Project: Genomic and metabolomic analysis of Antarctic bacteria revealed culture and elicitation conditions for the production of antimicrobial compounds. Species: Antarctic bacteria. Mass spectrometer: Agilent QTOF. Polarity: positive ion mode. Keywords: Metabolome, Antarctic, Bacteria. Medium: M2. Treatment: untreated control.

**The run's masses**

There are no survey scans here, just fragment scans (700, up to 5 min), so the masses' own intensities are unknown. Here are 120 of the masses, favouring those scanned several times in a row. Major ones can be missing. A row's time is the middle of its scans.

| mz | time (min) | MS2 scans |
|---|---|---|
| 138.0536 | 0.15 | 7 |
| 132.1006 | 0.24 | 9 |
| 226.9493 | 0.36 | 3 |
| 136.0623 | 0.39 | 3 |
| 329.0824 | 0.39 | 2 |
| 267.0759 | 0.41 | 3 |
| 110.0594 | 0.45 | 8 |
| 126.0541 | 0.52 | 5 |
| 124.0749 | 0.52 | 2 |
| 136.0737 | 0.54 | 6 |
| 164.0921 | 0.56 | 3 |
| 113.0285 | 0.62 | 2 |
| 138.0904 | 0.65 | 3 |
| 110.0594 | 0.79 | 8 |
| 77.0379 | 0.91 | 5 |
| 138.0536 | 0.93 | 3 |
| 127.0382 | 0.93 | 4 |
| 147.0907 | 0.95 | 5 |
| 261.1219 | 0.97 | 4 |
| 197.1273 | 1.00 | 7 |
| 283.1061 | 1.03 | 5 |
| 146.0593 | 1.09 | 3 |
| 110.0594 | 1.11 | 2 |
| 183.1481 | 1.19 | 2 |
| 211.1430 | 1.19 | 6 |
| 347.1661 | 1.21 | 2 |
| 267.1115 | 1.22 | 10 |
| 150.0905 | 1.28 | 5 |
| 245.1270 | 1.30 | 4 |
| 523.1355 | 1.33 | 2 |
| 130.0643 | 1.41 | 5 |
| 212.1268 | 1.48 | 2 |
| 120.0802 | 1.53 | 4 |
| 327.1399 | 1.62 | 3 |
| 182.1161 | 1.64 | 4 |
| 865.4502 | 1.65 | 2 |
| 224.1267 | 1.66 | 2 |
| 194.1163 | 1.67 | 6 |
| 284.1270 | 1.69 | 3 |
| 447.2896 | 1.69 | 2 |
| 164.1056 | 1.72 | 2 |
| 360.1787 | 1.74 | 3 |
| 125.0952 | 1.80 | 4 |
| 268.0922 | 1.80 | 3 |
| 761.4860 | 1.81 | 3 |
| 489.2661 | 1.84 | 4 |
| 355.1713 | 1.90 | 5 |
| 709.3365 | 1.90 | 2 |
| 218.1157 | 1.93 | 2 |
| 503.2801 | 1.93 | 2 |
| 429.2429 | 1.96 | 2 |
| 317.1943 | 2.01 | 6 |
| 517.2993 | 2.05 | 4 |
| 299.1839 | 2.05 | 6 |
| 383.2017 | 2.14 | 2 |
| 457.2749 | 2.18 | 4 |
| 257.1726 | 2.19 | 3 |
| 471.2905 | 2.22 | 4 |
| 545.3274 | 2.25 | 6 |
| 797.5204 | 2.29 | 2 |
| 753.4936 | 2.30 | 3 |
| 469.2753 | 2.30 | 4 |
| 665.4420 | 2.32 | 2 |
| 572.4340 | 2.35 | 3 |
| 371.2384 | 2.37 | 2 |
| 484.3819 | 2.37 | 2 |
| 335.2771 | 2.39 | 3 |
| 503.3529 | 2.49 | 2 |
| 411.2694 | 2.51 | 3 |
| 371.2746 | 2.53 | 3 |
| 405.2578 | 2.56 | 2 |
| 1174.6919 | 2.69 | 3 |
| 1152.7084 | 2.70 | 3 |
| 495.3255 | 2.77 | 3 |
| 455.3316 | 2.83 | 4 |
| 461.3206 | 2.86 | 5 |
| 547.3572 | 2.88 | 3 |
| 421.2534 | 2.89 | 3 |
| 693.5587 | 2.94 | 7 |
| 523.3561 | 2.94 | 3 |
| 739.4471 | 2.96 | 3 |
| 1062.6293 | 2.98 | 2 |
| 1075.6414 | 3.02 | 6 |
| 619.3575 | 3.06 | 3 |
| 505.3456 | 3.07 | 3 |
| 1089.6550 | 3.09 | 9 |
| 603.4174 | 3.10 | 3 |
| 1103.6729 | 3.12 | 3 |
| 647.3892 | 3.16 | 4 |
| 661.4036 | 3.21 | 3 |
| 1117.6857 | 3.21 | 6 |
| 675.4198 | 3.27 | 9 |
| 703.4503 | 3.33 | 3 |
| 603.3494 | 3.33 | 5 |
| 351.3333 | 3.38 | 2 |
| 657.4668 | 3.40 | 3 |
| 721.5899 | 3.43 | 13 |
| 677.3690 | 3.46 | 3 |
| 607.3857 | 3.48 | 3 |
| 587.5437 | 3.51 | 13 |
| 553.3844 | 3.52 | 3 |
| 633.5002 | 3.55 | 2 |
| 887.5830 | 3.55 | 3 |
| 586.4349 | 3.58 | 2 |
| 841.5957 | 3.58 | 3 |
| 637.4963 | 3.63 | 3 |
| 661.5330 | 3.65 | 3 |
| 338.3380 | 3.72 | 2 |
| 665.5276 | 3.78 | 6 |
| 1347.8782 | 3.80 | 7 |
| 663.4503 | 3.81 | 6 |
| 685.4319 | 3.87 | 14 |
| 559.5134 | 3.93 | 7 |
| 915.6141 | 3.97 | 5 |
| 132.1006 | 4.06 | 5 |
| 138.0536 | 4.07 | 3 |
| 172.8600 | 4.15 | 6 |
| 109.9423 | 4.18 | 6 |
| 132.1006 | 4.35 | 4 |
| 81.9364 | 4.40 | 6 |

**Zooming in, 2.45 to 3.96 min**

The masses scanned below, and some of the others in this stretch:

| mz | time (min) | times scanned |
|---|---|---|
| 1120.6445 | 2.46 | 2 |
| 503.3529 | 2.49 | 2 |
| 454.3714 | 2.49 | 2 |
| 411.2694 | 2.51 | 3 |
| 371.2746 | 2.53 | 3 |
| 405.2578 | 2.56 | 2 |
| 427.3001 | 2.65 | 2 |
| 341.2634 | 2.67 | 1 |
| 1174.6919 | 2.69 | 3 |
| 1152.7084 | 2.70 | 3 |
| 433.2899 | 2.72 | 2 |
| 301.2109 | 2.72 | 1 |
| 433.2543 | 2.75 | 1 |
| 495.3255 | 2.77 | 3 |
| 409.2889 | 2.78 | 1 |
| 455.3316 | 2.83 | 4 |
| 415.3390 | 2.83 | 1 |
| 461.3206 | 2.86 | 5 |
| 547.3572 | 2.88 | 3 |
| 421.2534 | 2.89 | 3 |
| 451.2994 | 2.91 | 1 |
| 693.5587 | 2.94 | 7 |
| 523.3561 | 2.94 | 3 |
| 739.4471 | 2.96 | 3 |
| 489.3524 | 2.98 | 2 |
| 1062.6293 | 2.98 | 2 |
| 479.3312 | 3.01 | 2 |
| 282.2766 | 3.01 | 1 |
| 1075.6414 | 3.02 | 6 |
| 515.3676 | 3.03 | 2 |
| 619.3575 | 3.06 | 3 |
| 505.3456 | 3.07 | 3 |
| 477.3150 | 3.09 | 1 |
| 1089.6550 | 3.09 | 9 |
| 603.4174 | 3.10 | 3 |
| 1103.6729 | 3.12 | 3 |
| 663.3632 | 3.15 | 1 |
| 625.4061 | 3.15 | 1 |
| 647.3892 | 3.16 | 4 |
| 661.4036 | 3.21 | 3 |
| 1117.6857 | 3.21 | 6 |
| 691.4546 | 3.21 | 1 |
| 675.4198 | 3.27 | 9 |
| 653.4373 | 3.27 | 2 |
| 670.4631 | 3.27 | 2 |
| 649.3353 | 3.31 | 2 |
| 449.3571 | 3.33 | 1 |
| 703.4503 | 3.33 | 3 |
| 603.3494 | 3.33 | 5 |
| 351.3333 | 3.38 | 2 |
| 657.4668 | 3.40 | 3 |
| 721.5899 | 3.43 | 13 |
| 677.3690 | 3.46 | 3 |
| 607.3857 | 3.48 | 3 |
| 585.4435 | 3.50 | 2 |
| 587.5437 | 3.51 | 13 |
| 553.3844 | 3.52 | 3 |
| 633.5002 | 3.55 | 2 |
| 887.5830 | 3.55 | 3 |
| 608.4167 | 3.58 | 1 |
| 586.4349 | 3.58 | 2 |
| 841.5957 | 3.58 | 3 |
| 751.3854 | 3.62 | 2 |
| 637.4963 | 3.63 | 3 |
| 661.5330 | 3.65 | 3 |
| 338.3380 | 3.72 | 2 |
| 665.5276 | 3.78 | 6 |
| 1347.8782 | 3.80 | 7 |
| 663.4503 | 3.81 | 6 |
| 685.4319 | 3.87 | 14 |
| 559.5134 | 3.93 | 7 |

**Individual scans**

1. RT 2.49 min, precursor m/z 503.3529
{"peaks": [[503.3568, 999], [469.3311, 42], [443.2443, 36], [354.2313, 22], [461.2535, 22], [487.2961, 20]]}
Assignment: Tentative composition C25H52NaO8+. This ion alone may not settle the call.

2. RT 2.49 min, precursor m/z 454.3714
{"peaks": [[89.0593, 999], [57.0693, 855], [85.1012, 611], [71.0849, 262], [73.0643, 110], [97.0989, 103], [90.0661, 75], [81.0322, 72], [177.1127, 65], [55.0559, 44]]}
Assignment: [M+NH4]+ of C23H48O7; a weak lead is CCCCCCCCCCCOCCOCCOCCOCCOCCOCCO or something close to it. (p = 0.53).
Peaks:
- 57.0693 = C4H9+
- 71.0849 = C5H11+
- 73.0643 = C4H9O+
- 81.0322 = C5H5O+
- 85.1012 = C6H13+
- 89.0593 = C4H9O2+
- 177.1127 = C8H17O4+

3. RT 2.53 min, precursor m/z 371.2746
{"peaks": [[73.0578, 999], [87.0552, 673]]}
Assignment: Composition C19H40NaO5+; not identified further. This ion alone may not settle the call.

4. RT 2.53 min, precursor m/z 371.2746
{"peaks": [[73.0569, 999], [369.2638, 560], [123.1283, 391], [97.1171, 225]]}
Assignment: Composition C19H40NaO5+; not identified further. This ion alone may not settle the call.

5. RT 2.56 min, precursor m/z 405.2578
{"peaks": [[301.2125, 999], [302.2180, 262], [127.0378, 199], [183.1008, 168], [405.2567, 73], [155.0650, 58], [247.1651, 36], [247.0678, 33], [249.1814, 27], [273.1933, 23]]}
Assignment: Candidate ion formulas, none certain: C19H37N2O7+, score 0.18.

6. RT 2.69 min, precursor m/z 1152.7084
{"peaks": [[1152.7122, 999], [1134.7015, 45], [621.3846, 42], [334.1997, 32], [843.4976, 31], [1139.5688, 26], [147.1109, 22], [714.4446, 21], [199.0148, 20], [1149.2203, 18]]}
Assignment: Losses from the precursor: H2O to 1134.7015. By mass alone: 147.1109 C6H15N2O2+.

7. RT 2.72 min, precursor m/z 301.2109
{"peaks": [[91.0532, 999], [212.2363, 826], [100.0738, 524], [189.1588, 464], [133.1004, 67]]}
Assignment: Tentative composition C15H29N2O4+. (p = 0.52).
Peaks:
- 91.0532 = C7H7+
- 100.0738 = C5H10NO+
- 133.1004 = C10H13+
- 189.1588 = C9H21N2O2+

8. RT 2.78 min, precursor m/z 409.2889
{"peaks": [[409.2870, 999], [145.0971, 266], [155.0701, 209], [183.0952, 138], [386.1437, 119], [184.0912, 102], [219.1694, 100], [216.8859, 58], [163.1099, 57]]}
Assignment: A weak lead: MG 19:1;O, C22H42O5, [M+Na]+. This ion alone may not settle the call. (p = 0.54).
Peaks:
- 155.0701 = C8H11O3+
- 219.1694 = C13H24NaO+
- 409.2870 = C22H42NaO5+ (precursor)

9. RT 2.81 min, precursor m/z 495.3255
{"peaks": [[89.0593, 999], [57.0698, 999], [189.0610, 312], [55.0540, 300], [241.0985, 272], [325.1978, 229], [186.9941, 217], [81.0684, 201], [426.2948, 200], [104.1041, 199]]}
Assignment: By mass alone: 89.0593 C4H9O2+, 57.0698 C4H9+, 55.0540 C4H7+. Possible markers: 89.0593 (polyethylene glycol unit).

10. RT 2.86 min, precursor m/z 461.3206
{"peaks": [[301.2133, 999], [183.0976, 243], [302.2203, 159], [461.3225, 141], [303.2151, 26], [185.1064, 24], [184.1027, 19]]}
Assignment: Candidate ion formulas, none certain: C23H45N2O7+, score 0.19.

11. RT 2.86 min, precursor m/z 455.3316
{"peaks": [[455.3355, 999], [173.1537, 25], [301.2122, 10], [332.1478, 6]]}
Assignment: Tentative composition C24H48NaO6+. A better scan would help confirm this. (p = 0.81).
Peaks:
- 173.1537 = C10H21O2+
- 455.3355 = C24H48NaO6+ (precursor)

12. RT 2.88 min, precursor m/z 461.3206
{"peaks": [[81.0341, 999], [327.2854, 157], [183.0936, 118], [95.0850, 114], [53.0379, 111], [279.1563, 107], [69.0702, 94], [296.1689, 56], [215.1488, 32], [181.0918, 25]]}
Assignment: Candidate ion formulas, none certain: C23H45N2O7+, score 0.27. By mass alone: 69.0702 C5H9+.

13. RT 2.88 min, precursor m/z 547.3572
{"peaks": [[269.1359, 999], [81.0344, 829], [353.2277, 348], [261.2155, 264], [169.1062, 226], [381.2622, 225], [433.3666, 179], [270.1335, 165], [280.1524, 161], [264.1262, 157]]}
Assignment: Candidate ion formulas, none certain: C27H51N2O9+, score 0.19. By mass alone: 81.0344 C5H5O+.

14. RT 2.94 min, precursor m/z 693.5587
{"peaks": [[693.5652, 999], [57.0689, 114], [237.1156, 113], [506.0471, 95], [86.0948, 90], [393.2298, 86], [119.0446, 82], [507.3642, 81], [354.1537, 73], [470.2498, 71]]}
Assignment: By mass alone: 86.0948 C5H12N+, 57.0689 C4H9+. Possible markers: 86.0948 (leucine or isoleucine immonium).

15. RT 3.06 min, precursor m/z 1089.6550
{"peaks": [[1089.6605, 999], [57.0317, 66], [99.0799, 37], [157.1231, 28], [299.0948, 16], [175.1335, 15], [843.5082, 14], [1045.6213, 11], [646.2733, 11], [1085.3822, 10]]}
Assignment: By mass alone: 157.1231 C9H17O2+, 57.0317 C3H5O+.

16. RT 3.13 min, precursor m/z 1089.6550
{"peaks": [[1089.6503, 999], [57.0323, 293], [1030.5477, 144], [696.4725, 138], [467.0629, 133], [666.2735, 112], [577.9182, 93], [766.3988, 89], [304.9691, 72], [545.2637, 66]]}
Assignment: By mass alone: 57.0323 C3H5O+.

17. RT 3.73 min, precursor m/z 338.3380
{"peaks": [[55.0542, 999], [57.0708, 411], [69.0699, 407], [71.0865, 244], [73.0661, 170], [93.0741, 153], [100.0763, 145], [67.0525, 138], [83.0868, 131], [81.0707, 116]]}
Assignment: Likely formula C22H43NO ([M+H]+, ion C22H44NO+). (p = 0.77).
Peaks:
- 55.0542 = C4H7+
- 57.0708 = C4H9+
- 67.0525 = C5H7+
- 69.0699 = C5H9+
- 71.0865 = C5H11+
- 73.0661 = C4H9O+
- 81.0707 = C6H9+
- 83.0868 = C6H11+
- 100.0763 = C5H10NO+

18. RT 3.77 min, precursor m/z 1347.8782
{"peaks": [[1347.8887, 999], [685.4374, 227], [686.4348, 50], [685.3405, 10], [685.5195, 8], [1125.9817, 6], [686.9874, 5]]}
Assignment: Composition C84H126NaO8P2+; not identified further. This ion alone may not settle the call.

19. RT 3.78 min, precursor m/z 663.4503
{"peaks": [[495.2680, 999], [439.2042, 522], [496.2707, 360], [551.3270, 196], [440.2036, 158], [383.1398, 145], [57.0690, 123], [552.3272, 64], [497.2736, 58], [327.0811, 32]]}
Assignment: [M+H]+ of C42H63O4P, probably Tris(2,4-di-tert-butylphenyl)phosphate, CC(C)(C)c1ccc(OP(=O)(Oc2ccc(C(C)(C)C)cc2C(C)(C)C)Oc2ccc(C(C)(C)C)cc2C(C)(C)C)c(C(C)(C)C)c1. (p = 0.83).
Candidates for C42H63O4P [M+H]+, with the chance of each:
- Tris(2,4-di-tert-butylphenyl)phosphate, CC(C)(C)c1ccc(OP(=O)(Oc2ccc(C(C)(C)C)cc2C(C)(C)C)Oc2ccc(C(C)(C)C)cc2C(C)(C)C)c(C(C)(C)C)c1: 83%
- none of these: 17%
Peaks:
- 57.0690 = C4H9+ from *C(C)(C)C
- 383.1398 = C22H24O4P+
- 439.2042 = C26H32O4P+
- 495.2680 = C30H40O4P+
- 551.3270 = C34H48O4P+

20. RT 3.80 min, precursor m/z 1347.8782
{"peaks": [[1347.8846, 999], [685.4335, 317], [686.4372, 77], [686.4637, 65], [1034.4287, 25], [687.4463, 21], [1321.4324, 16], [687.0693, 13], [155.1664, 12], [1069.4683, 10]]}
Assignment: Appears at about the same time as scan 19, and together they fit one molecule, C42H63O4P, as [M+H]+ there and [2M+Na]+ here. So this ion is probably C84H126NaO8P2+.

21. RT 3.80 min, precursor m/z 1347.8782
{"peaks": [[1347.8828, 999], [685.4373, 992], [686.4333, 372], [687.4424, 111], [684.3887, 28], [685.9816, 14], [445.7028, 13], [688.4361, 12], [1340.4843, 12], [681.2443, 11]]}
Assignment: Elutes with scan 19, and together they fit one molecule, C42H63O4P, as [M+H]+ there and [2M+Na]+ here. That would make the ion C84H126NaO8P2+.

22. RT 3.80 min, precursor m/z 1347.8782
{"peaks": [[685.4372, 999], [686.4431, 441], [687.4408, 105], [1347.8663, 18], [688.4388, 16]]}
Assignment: Elutes with scan 19, and together they fit one molecule, C42H63O4P, as [M+H]+ there and [2M+Na]+ here. That would make the ion C84H126NaO8P2+.

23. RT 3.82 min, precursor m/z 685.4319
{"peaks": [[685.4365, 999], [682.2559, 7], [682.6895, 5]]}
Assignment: Comes out with scan 19, and together they fit one molecule, C42H63O4P, as [M+H]+ there and [M+Na]+ here. The ion is then C42H63NaO4P+.

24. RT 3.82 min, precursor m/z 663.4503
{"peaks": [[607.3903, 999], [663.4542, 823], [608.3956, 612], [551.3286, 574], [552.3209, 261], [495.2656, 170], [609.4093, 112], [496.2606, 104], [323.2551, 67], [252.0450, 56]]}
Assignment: [M+H]+ of C42H63O4P, probably Tris(2,4-di-tert-butylphenyl)phosphate, CC(C)(C)c1ccc(OP(=O)(Oc2ccc(C(C)(C)C)cc2C(C)(C)C)Oc2ccc(C(C)(C)C)cc2C(C)(C)C)c(C(C)(C)C)c1. (p = 0.87).
Candidates for C42H63O4P [M+H]+, with the chance of each:
- Tris(2,4-di-tert-butylphenyl)phosphate, CC(C)(C)c1ccc(OP(=O)(Oc2ccc(C(C)(C)C)cc2C(C)(C)C)Oc2ccc(C(C)(C)C)cc2C(C)(C)C)c(C(C)(C)C)c1: 87%
- none of these: 13%
Peaks:
- 495.2656 = C30H40O4P+
- 551.3286 = C34H48O4P+
- 607.3903 = C38H56O4P+
- 609.4093 = C38H58O4P+
- 663.4542 = C42H64O4P+ (precursor)

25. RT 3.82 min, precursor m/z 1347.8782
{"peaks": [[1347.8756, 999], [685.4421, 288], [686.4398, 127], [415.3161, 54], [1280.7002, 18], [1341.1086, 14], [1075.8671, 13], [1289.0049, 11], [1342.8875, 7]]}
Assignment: Comes out with scan 19, and the two masses fit one molecule, C42H63O4P, as [M+H]+ there and [2M+Na]+ here. That would make the ion C84H126NaO8P2+.

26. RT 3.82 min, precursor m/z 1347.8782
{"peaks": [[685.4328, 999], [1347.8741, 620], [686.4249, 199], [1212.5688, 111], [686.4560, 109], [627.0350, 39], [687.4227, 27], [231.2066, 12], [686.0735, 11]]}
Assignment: Appears at about the same time as scan 19, and the two masses fit one molecule, C42H63O4P, as [M+H]+ there and [2M+Na]+ here. So this ion is probably C84H126NaO8P2+.

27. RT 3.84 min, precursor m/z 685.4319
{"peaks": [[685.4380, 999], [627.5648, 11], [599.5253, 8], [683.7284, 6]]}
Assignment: Elutes with scan 19, and the two masses fit one molecule, C42H63O4P, as [M+H]+ there and [M+Na]+ here. The ion is then C42H63NaO4P+.

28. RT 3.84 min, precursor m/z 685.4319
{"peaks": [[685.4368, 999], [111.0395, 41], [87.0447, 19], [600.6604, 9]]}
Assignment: Elutes with scan 19, and the two masses fit one molecule, C42H63O4P, as [M+H]+ there and [M+Na]+ here. So this ion is probably C42H63NaO4P+.

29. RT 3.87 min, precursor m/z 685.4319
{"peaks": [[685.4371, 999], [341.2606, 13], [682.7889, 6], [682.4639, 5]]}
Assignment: Elutes with scan 19, and the two masses fit one molecule, C42H63O4P, as [M+H]+ there and [M+Na]+ here. The ion is then C42H63NaO4P+.

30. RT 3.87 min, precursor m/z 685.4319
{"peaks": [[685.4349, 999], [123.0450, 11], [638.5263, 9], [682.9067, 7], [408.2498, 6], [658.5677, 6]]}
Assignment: Comes out with scan 19, and the two masses fit one molecule, C42H63O4P, as [M+H]+ there and [M+Na]+ here. That would make the ion C42H63NaO4P+.

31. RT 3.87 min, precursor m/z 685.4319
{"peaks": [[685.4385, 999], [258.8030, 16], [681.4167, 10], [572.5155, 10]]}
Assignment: Elutes with scan 19, and the two masses fit one molecule, C42H63O4P, as [M+H]+ there and [M+Na]+ here. That would make the ion C42H63NaO4P+.

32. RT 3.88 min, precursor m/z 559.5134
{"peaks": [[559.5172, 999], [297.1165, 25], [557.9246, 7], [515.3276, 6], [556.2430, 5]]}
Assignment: Composition C34H68N2NaO2+; not identified further. This ion alone may not settle the call.

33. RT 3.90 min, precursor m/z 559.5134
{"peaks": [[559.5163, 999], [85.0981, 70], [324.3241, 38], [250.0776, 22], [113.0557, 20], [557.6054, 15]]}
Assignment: Composition C34H68N2NaO2+; not identified further. This ion alone may not settle the call.

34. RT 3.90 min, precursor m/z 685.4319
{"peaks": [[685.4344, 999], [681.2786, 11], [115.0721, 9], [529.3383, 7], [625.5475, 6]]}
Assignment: Comes out with scan 19, and the two masses fit one molecule, C42H63O4P, as [M+H]+ there and [M+Na]+ here. So this ion is probably C42H63NaO4P+.

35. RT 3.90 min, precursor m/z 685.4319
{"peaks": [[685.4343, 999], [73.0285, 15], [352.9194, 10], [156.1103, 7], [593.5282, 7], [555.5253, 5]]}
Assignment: Elutes with scan 19, and the two masses fit one molecule, C42H63O4P, as [M+H]+ there and [M+Na]+ here. The ion is then C42H63NaO4P+.

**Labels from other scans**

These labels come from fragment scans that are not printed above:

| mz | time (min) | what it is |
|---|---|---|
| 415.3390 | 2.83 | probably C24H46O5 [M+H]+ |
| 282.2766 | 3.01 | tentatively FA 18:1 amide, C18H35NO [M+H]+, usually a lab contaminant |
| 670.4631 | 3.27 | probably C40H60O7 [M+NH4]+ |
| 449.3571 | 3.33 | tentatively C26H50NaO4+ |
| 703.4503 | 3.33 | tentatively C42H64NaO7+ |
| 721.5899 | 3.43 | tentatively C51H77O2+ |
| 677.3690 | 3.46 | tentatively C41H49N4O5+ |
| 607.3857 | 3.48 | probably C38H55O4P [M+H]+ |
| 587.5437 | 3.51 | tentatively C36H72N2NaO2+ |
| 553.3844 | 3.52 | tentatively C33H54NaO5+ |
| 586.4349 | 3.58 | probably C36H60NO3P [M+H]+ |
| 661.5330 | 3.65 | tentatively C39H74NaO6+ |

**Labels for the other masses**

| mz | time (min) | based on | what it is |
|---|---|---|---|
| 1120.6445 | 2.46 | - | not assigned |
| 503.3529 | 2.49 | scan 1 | tentatively C25H52NaO8+ |
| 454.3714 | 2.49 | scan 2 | tentatively CCCCCCCCCCCOCCOCCOCCOCCOCCOCCO or an isomer, C23H48O7 [M+NH4]+, usually a lab contaminant |
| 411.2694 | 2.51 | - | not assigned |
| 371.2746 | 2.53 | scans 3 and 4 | probably C19H40NaO5+ |
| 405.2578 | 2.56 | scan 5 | not assigned |
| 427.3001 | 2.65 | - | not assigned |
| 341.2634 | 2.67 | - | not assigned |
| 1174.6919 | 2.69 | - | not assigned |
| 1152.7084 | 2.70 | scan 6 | not assigned |
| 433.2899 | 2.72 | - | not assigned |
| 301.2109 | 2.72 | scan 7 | tentatively C15H29N2O4+ |
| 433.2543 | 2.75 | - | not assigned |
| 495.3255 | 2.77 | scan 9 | not assigned |
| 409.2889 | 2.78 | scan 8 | tentatively MG 19:1;O, C22H42O5 [M+Na]+ |
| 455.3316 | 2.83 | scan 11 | tentatively C24H48NaO6+ |
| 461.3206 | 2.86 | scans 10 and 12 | not assigned |
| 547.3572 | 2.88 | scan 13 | not assigned |
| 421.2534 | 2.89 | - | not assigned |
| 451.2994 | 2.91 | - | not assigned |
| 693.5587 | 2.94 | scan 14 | not assigned |
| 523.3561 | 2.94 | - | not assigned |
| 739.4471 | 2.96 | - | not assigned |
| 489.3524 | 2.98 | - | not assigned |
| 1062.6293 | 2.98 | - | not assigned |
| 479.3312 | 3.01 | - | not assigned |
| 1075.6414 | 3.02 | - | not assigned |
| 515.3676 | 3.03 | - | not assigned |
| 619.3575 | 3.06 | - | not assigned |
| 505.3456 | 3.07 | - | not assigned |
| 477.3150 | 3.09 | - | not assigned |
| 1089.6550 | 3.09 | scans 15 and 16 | not assigned |
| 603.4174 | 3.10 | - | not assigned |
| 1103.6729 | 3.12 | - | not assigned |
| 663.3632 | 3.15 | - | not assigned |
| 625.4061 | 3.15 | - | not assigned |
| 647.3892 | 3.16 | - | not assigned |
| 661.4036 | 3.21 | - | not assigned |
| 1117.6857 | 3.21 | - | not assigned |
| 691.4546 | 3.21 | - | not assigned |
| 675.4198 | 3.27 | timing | probably [M+Na]+ of the molecule that gives 670.4631 (C40H60O7) |
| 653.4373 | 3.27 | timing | probably [M+H]+ of the molecule that gives 670.4631 (C40H60O7) |
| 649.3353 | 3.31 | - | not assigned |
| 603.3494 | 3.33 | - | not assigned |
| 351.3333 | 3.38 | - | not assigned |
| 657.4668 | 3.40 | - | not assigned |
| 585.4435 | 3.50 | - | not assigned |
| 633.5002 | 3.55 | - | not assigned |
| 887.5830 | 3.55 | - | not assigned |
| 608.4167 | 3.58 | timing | probably [M+Na]+ of the molecule that gives 586.4349 (C36H60NO3P) |
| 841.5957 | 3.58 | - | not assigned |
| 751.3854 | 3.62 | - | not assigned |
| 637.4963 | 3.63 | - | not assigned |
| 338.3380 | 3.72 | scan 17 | probably C22H43NO [M+H]+ |
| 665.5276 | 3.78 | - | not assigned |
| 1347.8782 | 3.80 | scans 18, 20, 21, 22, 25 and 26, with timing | probably [2M+Na]+ of the molecule that gives 663.4503 (likely Tris(2,4-di-tert-butylphenyl)phosphate), usually a lab contaminant |
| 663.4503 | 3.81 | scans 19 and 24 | likely Tris(2,4-di-tert-butylphenyl)phosphate, C42H63O4P [M+H]+, usually a lab contaminant |
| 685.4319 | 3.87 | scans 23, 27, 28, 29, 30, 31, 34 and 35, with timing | probably [M+Na]+ of the molecule that gives 663.4503 (likely Tris(2,4-di-tert-butylphenyl)phosphate), usually a lab contaminant |
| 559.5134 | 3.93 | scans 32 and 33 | probably C34H68N2NaO2+ |

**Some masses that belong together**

- At 3.27 min, 3 masses probably come from one molecule, C40H60O7: 670.4631 [M+NH4]+, 653.4373 [M+H]+ and 675.4198 [M+Na]+.
- At 3.58 min, 2 masses probably come from one molecule, C36H60NO3P: 586.4349 [M+H]+ and 608.4167 [M+Na]+.
- At 3.81 min, 3 masses probably come from one molecule, likely Tris(2,4-di-tert-butylphenyl)phosphate (C42H63O4P), usually a lab contaminant: 663.4503 [M+H]+, 685.4319 [M+Na]+ and 1347.8782 [2M+Na]+.